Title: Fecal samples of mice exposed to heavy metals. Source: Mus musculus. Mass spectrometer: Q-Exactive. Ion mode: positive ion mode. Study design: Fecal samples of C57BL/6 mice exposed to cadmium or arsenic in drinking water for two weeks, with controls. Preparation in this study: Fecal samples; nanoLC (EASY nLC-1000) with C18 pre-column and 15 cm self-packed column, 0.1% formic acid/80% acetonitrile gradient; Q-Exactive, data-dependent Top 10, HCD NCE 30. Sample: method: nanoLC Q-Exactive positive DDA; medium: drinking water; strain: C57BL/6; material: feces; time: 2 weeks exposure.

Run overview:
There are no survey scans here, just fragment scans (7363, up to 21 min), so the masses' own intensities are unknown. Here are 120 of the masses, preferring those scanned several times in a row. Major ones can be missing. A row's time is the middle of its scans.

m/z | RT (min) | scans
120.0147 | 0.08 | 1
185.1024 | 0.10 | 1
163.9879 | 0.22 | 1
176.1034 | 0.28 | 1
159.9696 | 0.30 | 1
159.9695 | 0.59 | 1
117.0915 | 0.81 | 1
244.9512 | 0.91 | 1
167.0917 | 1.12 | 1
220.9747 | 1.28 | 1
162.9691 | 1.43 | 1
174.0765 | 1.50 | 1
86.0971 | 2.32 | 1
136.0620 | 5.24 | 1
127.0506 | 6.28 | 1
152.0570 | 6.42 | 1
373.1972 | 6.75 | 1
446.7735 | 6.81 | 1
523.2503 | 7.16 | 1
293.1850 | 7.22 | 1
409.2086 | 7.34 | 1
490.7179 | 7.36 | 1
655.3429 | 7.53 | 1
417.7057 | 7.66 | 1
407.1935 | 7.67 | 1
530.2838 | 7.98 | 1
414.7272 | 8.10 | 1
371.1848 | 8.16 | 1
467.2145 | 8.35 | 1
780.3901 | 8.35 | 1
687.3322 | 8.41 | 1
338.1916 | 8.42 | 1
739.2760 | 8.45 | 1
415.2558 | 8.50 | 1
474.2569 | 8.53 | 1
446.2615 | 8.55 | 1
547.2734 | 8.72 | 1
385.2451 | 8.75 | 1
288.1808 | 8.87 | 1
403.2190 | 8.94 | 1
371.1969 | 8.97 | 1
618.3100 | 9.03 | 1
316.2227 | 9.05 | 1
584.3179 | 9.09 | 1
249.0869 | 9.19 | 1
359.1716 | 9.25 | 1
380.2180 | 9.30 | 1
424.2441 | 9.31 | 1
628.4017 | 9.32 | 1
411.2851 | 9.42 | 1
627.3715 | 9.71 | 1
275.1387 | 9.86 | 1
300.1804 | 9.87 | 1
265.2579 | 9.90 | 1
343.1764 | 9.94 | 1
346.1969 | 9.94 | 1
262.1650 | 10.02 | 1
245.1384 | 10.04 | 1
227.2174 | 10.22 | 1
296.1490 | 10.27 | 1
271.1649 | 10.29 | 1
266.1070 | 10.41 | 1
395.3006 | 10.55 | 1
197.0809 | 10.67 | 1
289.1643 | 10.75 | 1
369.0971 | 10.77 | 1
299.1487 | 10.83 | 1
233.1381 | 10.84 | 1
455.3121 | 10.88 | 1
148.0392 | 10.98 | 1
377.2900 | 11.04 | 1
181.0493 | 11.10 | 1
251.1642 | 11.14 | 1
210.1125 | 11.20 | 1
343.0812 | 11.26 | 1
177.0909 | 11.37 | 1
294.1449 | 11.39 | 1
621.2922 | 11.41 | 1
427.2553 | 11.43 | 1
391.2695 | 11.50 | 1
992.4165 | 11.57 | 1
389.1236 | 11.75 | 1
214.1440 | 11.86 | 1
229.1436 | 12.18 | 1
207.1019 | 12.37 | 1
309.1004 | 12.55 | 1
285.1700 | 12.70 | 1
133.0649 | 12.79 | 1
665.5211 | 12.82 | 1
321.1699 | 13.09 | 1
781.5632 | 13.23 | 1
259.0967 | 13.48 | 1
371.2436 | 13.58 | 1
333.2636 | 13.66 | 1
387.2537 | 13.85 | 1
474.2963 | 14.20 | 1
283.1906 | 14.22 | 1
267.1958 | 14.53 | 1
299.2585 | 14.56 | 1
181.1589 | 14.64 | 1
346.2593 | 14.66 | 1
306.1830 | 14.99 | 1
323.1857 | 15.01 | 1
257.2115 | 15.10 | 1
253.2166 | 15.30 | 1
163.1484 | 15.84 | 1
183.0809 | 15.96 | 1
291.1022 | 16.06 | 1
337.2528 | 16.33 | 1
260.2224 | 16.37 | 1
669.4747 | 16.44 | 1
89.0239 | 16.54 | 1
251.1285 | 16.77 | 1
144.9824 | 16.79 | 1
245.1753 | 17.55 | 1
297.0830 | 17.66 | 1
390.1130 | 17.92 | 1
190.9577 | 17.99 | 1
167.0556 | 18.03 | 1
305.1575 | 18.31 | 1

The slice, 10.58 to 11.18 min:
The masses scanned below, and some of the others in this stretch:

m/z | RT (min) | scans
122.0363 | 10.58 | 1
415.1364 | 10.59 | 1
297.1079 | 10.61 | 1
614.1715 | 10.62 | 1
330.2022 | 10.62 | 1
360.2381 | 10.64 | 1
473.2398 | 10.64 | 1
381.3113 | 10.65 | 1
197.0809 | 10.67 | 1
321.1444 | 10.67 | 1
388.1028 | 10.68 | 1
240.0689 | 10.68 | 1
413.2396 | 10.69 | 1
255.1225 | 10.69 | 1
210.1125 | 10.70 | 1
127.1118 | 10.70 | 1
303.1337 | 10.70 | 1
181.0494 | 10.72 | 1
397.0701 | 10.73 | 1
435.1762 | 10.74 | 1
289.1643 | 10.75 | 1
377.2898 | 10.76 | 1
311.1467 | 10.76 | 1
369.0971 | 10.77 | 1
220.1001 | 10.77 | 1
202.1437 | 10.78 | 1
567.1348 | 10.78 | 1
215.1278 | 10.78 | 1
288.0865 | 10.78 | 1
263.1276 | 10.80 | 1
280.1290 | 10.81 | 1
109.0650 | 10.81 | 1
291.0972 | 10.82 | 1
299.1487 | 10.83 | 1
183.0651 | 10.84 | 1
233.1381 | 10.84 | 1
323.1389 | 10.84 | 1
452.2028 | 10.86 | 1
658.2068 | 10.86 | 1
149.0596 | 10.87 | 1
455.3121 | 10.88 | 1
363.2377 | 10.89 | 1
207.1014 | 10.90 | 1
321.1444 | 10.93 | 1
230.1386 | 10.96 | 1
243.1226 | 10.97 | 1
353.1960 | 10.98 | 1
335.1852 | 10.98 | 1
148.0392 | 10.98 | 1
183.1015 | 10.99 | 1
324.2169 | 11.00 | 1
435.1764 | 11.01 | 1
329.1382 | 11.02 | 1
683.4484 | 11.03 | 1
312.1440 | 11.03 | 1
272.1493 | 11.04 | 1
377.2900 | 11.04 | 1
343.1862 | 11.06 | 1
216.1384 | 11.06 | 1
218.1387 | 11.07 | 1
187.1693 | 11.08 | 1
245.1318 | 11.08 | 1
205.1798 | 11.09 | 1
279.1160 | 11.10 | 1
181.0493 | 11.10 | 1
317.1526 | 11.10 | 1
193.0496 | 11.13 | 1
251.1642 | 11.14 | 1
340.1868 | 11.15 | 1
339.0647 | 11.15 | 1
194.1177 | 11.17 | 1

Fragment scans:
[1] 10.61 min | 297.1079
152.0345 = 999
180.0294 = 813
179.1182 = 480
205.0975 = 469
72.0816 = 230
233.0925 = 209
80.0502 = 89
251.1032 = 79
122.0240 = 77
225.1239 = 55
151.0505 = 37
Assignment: Ion C13H17N2O6+, likely [M+H]+ of C13H16N2O6; structure open.
Peak assignments:
251.1032: C12H15N2O4+ loss of CH2O2
233.0925: C12H13N2O3+ loss of CH2O2 + H2O
225.1239: C11H17N2O3+ loss of C2O3
205.0975: C11H13N2O2+ loss of C2H4O4
180.0294: C8H6NO4+
179.1182: C10H15N2O+
152.0345: C7H6NO3+
122.0240: C6H4NO2+
80.0502: C5H6N+
72.0816: C4H10N+

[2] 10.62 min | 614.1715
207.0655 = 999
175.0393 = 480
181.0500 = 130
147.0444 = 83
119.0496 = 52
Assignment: Ion C26H32NO16+, likely [M+NH4]+ of C26H28O16; structure open.
Peak assignments:
207.0655: C11H11O4+
181.0500: C9H9O4+
175.0393: C10H7O3+
147.0444: C9H7O2+
119.0496: C8H7O+

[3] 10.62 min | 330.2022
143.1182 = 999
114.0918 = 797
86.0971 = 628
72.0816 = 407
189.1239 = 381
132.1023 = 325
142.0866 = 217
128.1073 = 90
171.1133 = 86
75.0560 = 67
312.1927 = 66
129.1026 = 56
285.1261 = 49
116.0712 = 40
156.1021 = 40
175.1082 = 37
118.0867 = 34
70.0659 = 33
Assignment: Ion C15H28N3O5+, likely [M+H]+ of C15H27N3O5; structure open.
Peak assignments:
312.1927: C15H26N3O4+ loss of H2O
189.1239: C8H17N2O3+
171.1133: C8H15N2O2+
156.1021: C8H14NO2+
143.1182: C7H15N2O+
142.0866: C7H12NO2+
132.1023: C6H14NO2+
129.1026: C6H13N2O+
128.1073: C7H14NO+
116.0712: C5H10NO2+
114.0918: C6H12NO+
86.0971: C5H12N+
75.0560: C2H7N2O+
72.0816: C4H10N+

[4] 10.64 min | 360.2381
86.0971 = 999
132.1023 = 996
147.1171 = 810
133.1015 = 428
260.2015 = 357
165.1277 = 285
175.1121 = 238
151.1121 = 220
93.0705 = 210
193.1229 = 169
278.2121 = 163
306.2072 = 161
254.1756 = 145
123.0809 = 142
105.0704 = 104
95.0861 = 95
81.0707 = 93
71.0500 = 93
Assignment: Ion C18H34NO6+, likely [M+H]+ of C18H33NO6; structure open.
Peak assignments:
306.2072: C18H28NO3+ loss of 3 H2O
278.2121: C17H28NO2+
260.2015: C17H26NO+
254.1756: C14H24NO3+
193.1229: C12H17O2+
175.1121: C12H15O+
165.1277: C11H17O+
151.1121: C10H15O+
147.1171: C11H15+
133.1015: C10H13+
132.1023: C6H14NO2+
123.0809: C8H11O+
105.0704: C8H9+
95.0861: C7H11+
93.0705: C7H9+
86.0971: C5H12N+
81.0707: C6H9+
71.0500: C4H7O+

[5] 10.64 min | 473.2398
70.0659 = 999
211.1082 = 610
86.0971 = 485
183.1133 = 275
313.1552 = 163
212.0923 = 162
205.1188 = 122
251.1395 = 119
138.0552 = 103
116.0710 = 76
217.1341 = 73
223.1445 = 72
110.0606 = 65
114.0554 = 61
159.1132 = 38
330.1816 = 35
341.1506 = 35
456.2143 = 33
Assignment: Ion C24H33N4O6+, likely [M+H]+ of C24H32N4O6; structure open.
Peak assignments:
313.1552: C18H21N2O3+
251.1395: C13H19N2O3+
223.1445: C12H19N2O2+
217.1341: C13H17N2O+
212.0923: C10H14NO4+
211.1082: C10H15N2O3+
205.1188: C8H17N2O4+
183.1133: C9H15N2O2+
138.0552: C7H8NO2+
116.0710: C5H10NO2+
114.0554: C5H8NO2+
110.0606: C6H8NO+
86.0971: C5H12N+
70.0659: C4H8N+

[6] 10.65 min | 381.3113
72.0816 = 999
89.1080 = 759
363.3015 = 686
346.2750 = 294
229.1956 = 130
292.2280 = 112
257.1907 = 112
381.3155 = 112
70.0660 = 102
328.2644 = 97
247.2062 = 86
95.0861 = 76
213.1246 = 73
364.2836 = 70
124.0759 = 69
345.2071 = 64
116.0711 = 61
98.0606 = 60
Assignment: Ion C22H41N2O3+, likely [M+H]+ of C22H40N2O3; structure open.
Candidates for C22H40N2O3 [M+H]+, with the chance of each:
CCCCCC(O)C=CC1CCC(=O)C1CCCCC(=O)NCCCCN (in silico), p=11%
something else, p=89%
Peak assignments:
381.3155: precursor
363.3015: C22H39N2O2+ loss of H2O
346.2750: C22H36NO2+ loss of H2O + NH3
328.2644: C22H34NO+ loss of 2 H2O + NH3
292.2280: C18H30NO2+ loss of C4H11NO
247.2062: C17H27O+
213.1246: C10H17N2O3+
124.0759: C7H10NO+
116.0711: C5H10NO2+
98.0606: C5H8NO+
95.0861: C7H11+
89.1080: C4H13N2+
72.0816: C4H10N+
70.0660: C4H8N+

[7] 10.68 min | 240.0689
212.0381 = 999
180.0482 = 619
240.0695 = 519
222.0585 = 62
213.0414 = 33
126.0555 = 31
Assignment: Level 4: C11H13NO3S | [M+H]+.
Peak assignments:
240.0695: precursor
222.0585: C11H12NO2S+ loss of H2O
212.0381: C9H10NO3S+ loss of C2H4
180.0482: C9H10NOS+ loss of C2H4O2

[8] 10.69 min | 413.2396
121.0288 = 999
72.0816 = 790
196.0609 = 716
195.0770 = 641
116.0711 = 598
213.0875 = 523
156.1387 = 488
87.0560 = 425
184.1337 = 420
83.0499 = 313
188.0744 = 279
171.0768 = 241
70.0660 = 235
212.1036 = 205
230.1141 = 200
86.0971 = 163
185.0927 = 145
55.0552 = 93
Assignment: Ion C19H33N4O6+, likely [M+H]+ of C19H32N4O6; structure open.
Peak assignments:
230.1141: C9H16N3O4+
213.0875: C9H13N2O4+
212.1036: C9H14N3O3+
196.0609: C9H10NO4+
195.0770: C9H11N2O3+
185.0927: C8H13N2O3+
184.1337: C10H18NO2+
171.0768: C7H11N2O3+
156.1387: C9H18NO+
121.0288: C7H5O2+
116.0711: C5H10NO2+
87.0560: C3H7N2O+
86.0971: C5H12N+
83.0499: C5H7O+
72.0816: C4H10N+
70.0660: C4H8N+
55.0552: C4H7+

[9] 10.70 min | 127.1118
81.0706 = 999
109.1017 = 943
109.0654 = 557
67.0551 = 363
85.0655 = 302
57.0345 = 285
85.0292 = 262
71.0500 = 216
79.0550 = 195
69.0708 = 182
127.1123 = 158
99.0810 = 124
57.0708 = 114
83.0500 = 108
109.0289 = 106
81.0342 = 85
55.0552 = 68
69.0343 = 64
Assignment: Ion C8H15O+, likely [M+H]+ of C8H14O; structure open.
Peak assignments:
127.1123: precursor
109.1017: C8H13+ loss of H2O
99.0810: C6H11O+ loss of C2H4
85.0655: C5H9O+ loss of C3H6
83.0500: C5H7O+ loss of C3H8
81.0706: C6H9+ loss of C2H6O
79.0550: C6H7+
71.0500: C4H7O+ loss of C4H8
69.0708: C5H9+ loss of C3H6O
69.0343: C4H5O+ loss of C4H10
67.0551: C5H7+ loss of C3H8O
57.0708: C4H9+ loss of C4H6O
57.0345: C3H5O+ loss of C5H10
55.0552: C4H7+ loss of C4H8O

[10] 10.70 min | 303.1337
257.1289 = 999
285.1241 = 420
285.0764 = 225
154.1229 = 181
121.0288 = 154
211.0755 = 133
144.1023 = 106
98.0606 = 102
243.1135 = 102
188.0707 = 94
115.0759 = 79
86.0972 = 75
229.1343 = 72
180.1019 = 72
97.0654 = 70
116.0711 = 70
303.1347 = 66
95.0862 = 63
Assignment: Ion C16H19N2O4+, likely [M+H]+ of C16H18N2O4; structure open.
Peak assignments:
303.1347: precursor
285.1241: C16H17N2O3+ loss of H2O
257.1289: C15H17N2O2+ loss of CH2O2
243.1135: C14H15N2O2+ loss of C2H4O2
229.1343: C14H17N2O+ loss of C2H2O3
211.0755: C14H11O2+ loss of C2H8N2O2
188.0707: C11H10NO2+
180.1019: C10H14NO2+
144.1023: C7H14NO2+
121.0288: C7H5O2+
116.0711: C5H10NO2+
115.0759: C6H11O2+
98.0606: C5H8NO+
97.0654: C6H9O+
95.0862: C7H11+
86.0972: C5H12N+

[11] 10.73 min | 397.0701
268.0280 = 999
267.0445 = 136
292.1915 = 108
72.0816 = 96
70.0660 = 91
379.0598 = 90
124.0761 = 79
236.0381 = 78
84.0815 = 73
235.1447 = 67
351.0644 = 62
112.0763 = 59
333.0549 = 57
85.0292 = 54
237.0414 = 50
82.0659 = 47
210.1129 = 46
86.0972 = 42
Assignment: Tentative formulas, best first: C16H17N2O8S+, score 0.81. Top candidate: [M+H]+ of C16H16N2O8S. If C16H17N2O8S+: fragment formulas: 379.0598 C16H15N2O7S+, 351.0644 C15H15N2O6S+, 333.0549 C15H13N2O5S+, 268.0280 C11H10NO5S+, 267.0445 C11H11N2O4S+, 237.0414 C11H9O6+, 236.0381 C11H10NO3S+, 124.0761 C7H10NO+, 112.0763 C6H10NO+, 85.0292 C4H5O2+, 84.0815 C5H10N+, 82.0659 C5H8N+, 72.0816 C4H10N+, 70.0660 C4H8N+. Precursor loses C5H7NO3 to 268.0280.

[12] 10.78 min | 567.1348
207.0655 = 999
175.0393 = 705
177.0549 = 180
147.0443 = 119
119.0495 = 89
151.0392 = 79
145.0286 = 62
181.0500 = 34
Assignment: Ion C25H27O15+; neutral C25H26O15, RDBE 13; structure open.
Peak assignments:
207.0655: C11H11O4+
177.0549: C10H9O3+
175.0393: C10H7O3+
151.0392: C8H7O3+
147.0443: C9H7O2+
145.0286: C9H5O2+
119.0495: C8H7O+

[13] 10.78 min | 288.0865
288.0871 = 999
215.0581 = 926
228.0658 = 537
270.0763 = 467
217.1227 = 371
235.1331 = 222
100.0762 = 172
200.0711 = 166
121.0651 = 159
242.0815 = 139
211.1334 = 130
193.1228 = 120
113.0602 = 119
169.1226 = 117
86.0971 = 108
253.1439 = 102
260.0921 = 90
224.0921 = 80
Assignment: Formula C15H13NO5 ([M+H]+), rings plus double bonds: 10. No structure assigned.
Peak assignments:
288.0871: precursor
270.0763: C15H12NO4+ loss of H2O
260.0921: C14H14NO4+ loss of CO
242.0815: C14H12NO3+ loss of CH2O2
228.0658: C13H10NO3+ loss of C2H4O2
215.0581: C12H9NO3+•
200.0711: C12H10NO2+ loss of C3H4O3
121.0651: C8H9O+
113.0602: C6H9O2+

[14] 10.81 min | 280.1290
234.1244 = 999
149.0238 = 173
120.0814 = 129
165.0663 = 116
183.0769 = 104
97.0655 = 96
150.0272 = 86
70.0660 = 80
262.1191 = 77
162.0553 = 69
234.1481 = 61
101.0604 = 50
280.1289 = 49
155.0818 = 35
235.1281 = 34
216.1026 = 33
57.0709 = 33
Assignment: Best ion formula, uncertain: C13H18N3O4+.
Candidates for C13H17N3O4 [M+H]+, with the chance of each:
Cc1nn(C)c(=O)c(C(=O)N2CCCC2C(=O)O)c1C, p=30%
something else, p=70%
Peak assignments:
280.1289: precursor
262.1191: C13H16N3O3+ loss of H2O
234.1244: C12H16N3O2+ loss of CH2O2
183.0769: C8H11N2O3+ loss of C5H7NO
165.0663: C8H9N2O2+
162.0553: C9H8NO2+
149.0238: C8H5O3+
120.0814: C8H10N+
101.0604: C5H9O2+
97.0655: C6H9O+
70.0660: C4H8N+

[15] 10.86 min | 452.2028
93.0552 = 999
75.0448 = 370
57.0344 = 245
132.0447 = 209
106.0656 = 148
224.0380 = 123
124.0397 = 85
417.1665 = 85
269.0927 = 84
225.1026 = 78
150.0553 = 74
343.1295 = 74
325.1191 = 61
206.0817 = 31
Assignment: Ion C21H30N3O8+, likely [M+NH4]+ of C21H26N2O8; structure open.
Candidates for C21H26N2O8 [M+NH4]+, with the chance of each:
O=C(Nc1ccc(Cc2ccc(NC(=O)OCC(O)CO)cc2)cc1)OCC(O)CO (in silico), p=21%
O=C(Nc1ccc(Cc2ccc(NC(=O)OC(CO)CO)cc2)cc1)OC(CO)CO, p=6%
something else, p=73%
Peak assignments:
417.1665: C21H25N2O7+ loss of H2O + NH3
343.1295: C18H19N2O5+
325.1191: C18H17N2O4+
225.1026: C14H13N2O+
150.0553: C8H8NO2+
132.0447: C8H6NO+
124.0397: C6H6NO2+
106.0656: C7H8N+
93.0552: C3H9O3+
75.0448: C3H7O2+
57.0344: C3H5O+

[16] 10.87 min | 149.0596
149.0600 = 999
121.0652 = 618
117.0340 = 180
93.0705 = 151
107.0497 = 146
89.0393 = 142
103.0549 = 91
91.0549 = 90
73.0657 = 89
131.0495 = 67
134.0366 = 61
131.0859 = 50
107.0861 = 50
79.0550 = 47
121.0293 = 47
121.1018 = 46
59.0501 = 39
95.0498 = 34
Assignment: Composition C9H9O2+; not identified further. This scan alone may not settle the call.
Peak assignments:
149.0600: precursor
131.0495: C9H7O+ loss of H2O
121.0652: C8H9O+ loss of CO
121.0293: C7H5O2+ loss of C2H4
117.0340: C8H5O+ loss of CH4O
107.0497: C7H7O+ loss of C2H2O
103.0549: C8H7+ loss of CH2O2
95.0498: C6H7O+ loss of C3H2O
93.0705: C7H9+ loss of C2O2
91.0549: C7H7+ loss of C2H2O2
89.0393: C7H5+ loss of C2H4O2
79.0550: C6H7+ loss of C3H2O2

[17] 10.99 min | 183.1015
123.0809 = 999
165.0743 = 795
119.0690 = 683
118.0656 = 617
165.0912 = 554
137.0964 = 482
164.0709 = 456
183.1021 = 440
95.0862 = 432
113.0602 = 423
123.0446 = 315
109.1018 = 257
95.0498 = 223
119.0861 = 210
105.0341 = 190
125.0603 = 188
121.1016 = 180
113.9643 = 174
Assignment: Ion C10H15O3+, likely [M+H]+ of C10H14O3; structure open.
Peak assignments:
183.1021: precursor
165.0912: C10H13O2+ loss of H2O
137.0964: C9H13O+ loss of CH2O2
125.0603: C7H9O2+ loss of C3H6O
123.0809: C8H11O+ loss of C2H4O2
123.0446: C7H7O2+ loss of C3H8O
121.1016: C9H13+ loss of CH2O3
119.0861: C9H11+ loss of CH2O2 + H2O
113.0602: C6H9O2+ loss of C4H6O
109.1018: C8H13+ loss of C2H2O3
105.0341: C7H5O+
95.0862: C7H11+ loss of C3H4O3
95.0498: C6H7O+ loss of C4H8O2

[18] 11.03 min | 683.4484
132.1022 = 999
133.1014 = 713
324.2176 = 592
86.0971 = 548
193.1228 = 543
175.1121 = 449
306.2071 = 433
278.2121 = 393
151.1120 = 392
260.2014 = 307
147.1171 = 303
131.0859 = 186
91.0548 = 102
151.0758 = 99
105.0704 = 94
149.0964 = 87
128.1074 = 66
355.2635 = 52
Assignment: Composition C36H63N2O10+; not identified further. Likely class: Carboxylic acids and derivatives.
Peak assignments:
355.2635: C24H35O2+
324.2176: C18H30NO4+
306.2071: C18H28NO3+
278.2121: C17H28NO2+
260.2014: C17H26NO+
193.1228: C12H17O2+
175.1121: C12H15O+
151.1120: C10H15O+
151.0758: C9H11O2+
149.0964: C10H13O+
147.1171: C11H15+
133.1014: C10H13+
132.1022: C6H14NO2+
131.0859: C10H11+
128.1074: C7H14NO+
105.0704: C8H9+
91.0548: C7H7+
86.0971: C5H12N+

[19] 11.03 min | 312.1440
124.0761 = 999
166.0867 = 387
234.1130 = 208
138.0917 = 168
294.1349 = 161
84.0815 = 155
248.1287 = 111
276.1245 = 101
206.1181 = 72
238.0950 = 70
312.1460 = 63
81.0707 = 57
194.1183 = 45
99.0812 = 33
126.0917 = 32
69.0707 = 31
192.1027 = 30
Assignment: Composition C15H22NO6+; not identified further.
Peak assignments:
312.1460: precursor
294.1349: C15H20NO5+ loss of H2O
276.1245: C15H18NO4+ loss of 2 H2O
248.1287: C14H18NO3+ loss of CH2O2 + H2O
234.1130: C13H16NO3+ loss of C2H6O3
206.1181: C12H16NO2+
194.1183: C11H16NO2+
166.0867: C9H12NO2+
138.0917: C8H12NO+
124.0761: C7H10NO+
84.0815: C5H10N+
81.0707: C6H9+

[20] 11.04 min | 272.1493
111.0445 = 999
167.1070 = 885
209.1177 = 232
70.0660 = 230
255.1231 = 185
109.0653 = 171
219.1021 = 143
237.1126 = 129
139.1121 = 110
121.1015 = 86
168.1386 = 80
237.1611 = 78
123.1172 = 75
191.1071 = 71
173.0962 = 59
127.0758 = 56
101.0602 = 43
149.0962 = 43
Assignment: Composition C13H22NO5+; not identified further.
Peak assignments:
255.1231: C13H19O5+ loss of NH3
237.1126: C13H17O4+ loss of H2O + NH3
219.1021: C13H15O3+ loss of 2 H2O + NH3
209.1177: C12H17O3+ loss of CH5NO2
191.1071: C12H15O2+
173.0962: C12H13O+
168.1386: C10H18NO+
167.1070: C10H15O2+
149.0962: C10H13O+
139.1121: C9H15O+
127.0758: C7H11O2+
123.1172: C9H15+
121.1015: C9H13+
111.0445: C6H7O2+
109.0653: C7H9O+
101.0602: C5H9O2+

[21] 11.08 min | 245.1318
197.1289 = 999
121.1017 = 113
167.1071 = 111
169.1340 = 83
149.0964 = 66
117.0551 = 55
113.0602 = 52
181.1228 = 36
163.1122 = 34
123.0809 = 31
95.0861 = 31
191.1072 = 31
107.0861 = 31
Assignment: Ion C11H21N2O2S+, likely [M+H]+ of C11H20N2O2S; structure open.
Candidates for C11H20N2O2S [M+H]+, with the chance of each:
cyclo(L-leucyl-methionyl), CSCCC1NC(=O)C(CC(C)C)NC1=O, p=7%
3-butan-2-yl-6-(2-methylsulfanylethyl)piperazine-2,5-dione, CCC(C)C1NC(=O)C(CCSC)NC1=O (in silico), p=4%
something else, p=89%
Peak assignments:
197.1289: C10H17N2O2+ loss of CH4S
169.1340: C9H17N2O+ loss of C2H4OS
167.1071: C10H15O2+ loss of CH6N2S
149.0964: C10H13O+
121.1017: C9H13+
113.0602: C6H9O2+

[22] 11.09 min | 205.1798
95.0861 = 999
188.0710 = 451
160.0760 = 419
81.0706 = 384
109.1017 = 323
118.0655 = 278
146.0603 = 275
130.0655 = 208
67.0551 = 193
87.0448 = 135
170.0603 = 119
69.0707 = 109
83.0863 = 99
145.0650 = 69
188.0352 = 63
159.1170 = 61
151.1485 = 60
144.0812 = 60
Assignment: Ion C11H25O3+, likely [M+H]+ of C11H24O3; structure open.
Peak assignments:
151.1485: C11H19+ loss of 3 H2O
109.1017: C8H13+
95.0861: C7H11+
87.0448: C4H7O2+
83.0863: C6H11+
81.0706: C6H9+
69.0707: C5H9+
67.0551: C5H7+

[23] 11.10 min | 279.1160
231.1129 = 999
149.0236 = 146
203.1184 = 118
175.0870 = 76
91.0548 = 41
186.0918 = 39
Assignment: Ion C14H19N2O2S+, likely [M+H]+ of C14H18N2O2S; structure open.
Candidates for C14H18N2O2S [M+H]+, with the chance of each:
3-benzyl-6-(2-methylsulfanylethyl)piperazine-2,5-dione, CSCCC1NC(=O)C(Cc2ccccc2)NC1=O (in silico), p=20%
something else, p=80%
Peak assignments:
231.1129: C13H15N2O2+ loss of CH4S
203.1184: C12H15N2O+ loss of C2H4OS
175.0870: C10H11N2O+
91.0548: C7H7+

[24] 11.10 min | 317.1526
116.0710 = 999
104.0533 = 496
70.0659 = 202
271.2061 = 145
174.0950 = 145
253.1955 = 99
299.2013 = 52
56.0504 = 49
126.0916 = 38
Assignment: Ion C14H25N2O4S+, likely [M+H]+ of C14H24N2O4S; structure open.
Peak assignments:
174.0950: C8H16NOS+
116.0710: C5H10NO2+
104.0533: C4H10NS+
70.0659: C4H8N+
56.0504: C3H6N+

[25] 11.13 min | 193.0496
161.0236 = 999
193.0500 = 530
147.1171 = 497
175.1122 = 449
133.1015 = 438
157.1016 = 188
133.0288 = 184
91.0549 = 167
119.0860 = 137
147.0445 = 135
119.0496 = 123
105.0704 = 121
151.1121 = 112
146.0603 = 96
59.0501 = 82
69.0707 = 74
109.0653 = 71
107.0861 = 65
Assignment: Composition C10H9O4+; not identified further.

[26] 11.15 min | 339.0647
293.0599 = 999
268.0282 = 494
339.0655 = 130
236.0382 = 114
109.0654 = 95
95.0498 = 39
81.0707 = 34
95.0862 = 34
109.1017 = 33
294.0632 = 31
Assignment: Ion C14H15N2O6S+, likely [M+H]+ of C14H14N2O6S; structure open.
Peak assignments:
339.0655: precursor
293.0599: C13H13N2O4S+ loss of CH2O2
268.0282: C11H10NO5S+ loss of C3H5NO
236.0382: C11H10NO3S+
109.0654: C7H9O+

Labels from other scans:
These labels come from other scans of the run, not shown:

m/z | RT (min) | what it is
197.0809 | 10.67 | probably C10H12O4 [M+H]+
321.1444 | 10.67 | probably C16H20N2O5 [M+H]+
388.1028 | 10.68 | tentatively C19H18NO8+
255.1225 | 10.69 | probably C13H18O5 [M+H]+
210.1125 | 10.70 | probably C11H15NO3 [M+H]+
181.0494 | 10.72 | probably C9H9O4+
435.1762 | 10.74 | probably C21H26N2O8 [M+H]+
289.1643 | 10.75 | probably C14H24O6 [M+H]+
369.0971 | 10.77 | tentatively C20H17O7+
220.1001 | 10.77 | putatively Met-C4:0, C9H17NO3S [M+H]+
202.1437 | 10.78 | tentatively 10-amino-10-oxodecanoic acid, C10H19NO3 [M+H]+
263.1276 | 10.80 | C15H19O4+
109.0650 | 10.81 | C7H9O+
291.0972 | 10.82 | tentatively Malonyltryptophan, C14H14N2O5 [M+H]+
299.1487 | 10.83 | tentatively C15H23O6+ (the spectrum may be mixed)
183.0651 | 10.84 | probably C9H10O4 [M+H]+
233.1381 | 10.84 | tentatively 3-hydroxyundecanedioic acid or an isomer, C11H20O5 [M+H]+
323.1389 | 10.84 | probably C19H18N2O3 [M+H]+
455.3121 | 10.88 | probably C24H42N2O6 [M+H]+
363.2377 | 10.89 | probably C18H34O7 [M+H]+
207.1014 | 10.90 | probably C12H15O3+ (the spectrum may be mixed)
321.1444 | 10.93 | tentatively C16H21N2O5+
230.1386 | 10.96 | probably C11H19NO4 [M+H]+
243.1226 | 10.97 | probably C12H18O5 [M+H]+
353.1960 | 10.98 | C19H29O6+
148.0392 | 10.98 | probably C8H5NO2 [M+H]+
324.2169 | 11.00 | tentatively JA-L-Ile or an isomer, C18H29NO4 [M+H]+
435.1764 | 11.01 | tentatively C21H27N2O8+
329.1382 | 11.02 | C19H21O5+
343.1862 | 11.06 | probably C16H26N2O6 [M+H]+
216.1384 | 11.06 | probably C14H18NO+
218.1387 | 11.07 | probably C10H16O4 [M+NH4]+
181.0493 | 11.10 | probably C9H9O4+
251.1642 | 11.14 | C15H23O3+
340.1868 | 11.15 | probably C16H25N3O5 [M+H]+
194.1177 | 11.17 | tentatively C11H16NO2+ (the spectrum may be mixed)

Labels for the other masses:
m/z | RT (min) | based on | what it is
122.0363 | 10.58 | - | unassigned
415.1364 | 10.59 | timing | probably [2M+Na]+ of the molecule that gives 197.0809 (C10H12O4)
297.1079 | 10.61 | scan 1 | probably C13H16N2O6 [M+H]+
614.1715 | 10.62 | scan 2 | probably C26H28O16 [M+NH4]+
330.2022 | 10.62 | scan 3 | probably C15H27N3O5 [M+H]+
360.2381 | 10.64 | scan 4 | probably C18H33NO6 [M+H]+
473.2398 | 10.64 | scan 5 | probably C24H32N4O6 [M+H]+
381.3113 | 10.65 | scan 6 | probably C22H40N2O3 [M+H]+
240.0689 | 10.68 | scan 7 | probably C11H13NO3S [M+H]+
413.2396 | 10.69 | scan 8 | probably C19H32N4O6 [M+H]+
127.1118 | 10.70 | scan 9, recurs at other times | probably C8H14O [M+H]+ (perhaps background, or a peak's tail)
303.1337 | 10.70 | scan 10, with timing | probably [M+H-H2O]+ of the molecule that gives 321.1444 (C16H20N2O5)
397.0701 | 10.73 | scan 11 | unassigned
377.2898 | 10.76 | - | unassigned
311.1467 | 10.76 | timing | probably [M+Na]+ of the molecule that gives 289.1643 (C14H24O6)
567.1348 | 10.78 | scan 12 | C25H27O15+
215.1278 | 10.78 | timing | probably [M+H-H2O]+ of the molecule that gives 233.1381 (tentatively 3-hydroxyundecanedioic acid or an isomer)
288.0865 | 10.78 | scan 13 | probably C15H13NO5 [M+H]+
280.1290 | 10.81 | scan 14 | tentatively C13H18N3O4+
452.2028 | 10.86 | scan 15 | probably C21H26N2O8 [M+NH4]+
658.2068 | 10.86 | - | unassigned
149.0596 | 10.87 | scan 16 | probably C9H9O2+
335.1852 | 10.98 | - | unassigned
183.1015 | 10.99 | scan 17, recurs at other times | probably C10H14O3 [M+H]+ (perhaps background, or a peak's tail)
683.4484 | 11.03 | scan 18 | C36H63N2O10+
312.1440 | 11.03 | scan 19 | C15H22NO6+
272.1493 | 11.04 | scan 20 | C13H22NO5+
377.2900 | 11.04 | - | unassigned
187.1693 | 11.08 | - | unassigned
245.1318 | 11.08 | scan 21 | probably C11H20N2O2S [M+H]+
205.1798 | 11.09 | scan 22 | probably C11H24O3 [M+H]+
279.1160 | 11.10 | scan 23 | probably C14H18N2O2S [M+H]+
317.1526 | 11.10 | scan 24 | probably C14H24N2O4S [M+H]+
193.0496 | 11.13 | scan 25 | probably C10H9O4+
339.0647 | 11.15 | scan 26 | probably C14H14N2O6S [M+H]+

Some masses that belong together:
- At 10.67 min, 2 masses probably come from one molecule, C10H12O4: 197.0809 [M+H]+ and 415.1364 [2M+Na]+.
- At 10.67 min, 2 masses probably come from one molecule, C16H20N2O5: 321.1444 [M+H]+ and 303.1337 [M+H-H2O]+.
- At 10.75 min, 2 masses probably come from one molecule, C14H24O6: 289.1643 [M+H]+ and 311.1467 [M+Na]+.
- At 10.84 min, 2 masses probably come from one molecule, tentatively 3-hydroxyundecanedioic acid or an isomer (C11H20O5): 233.1381 [M+H]+ and 215.1278 [M+H-H2O]+.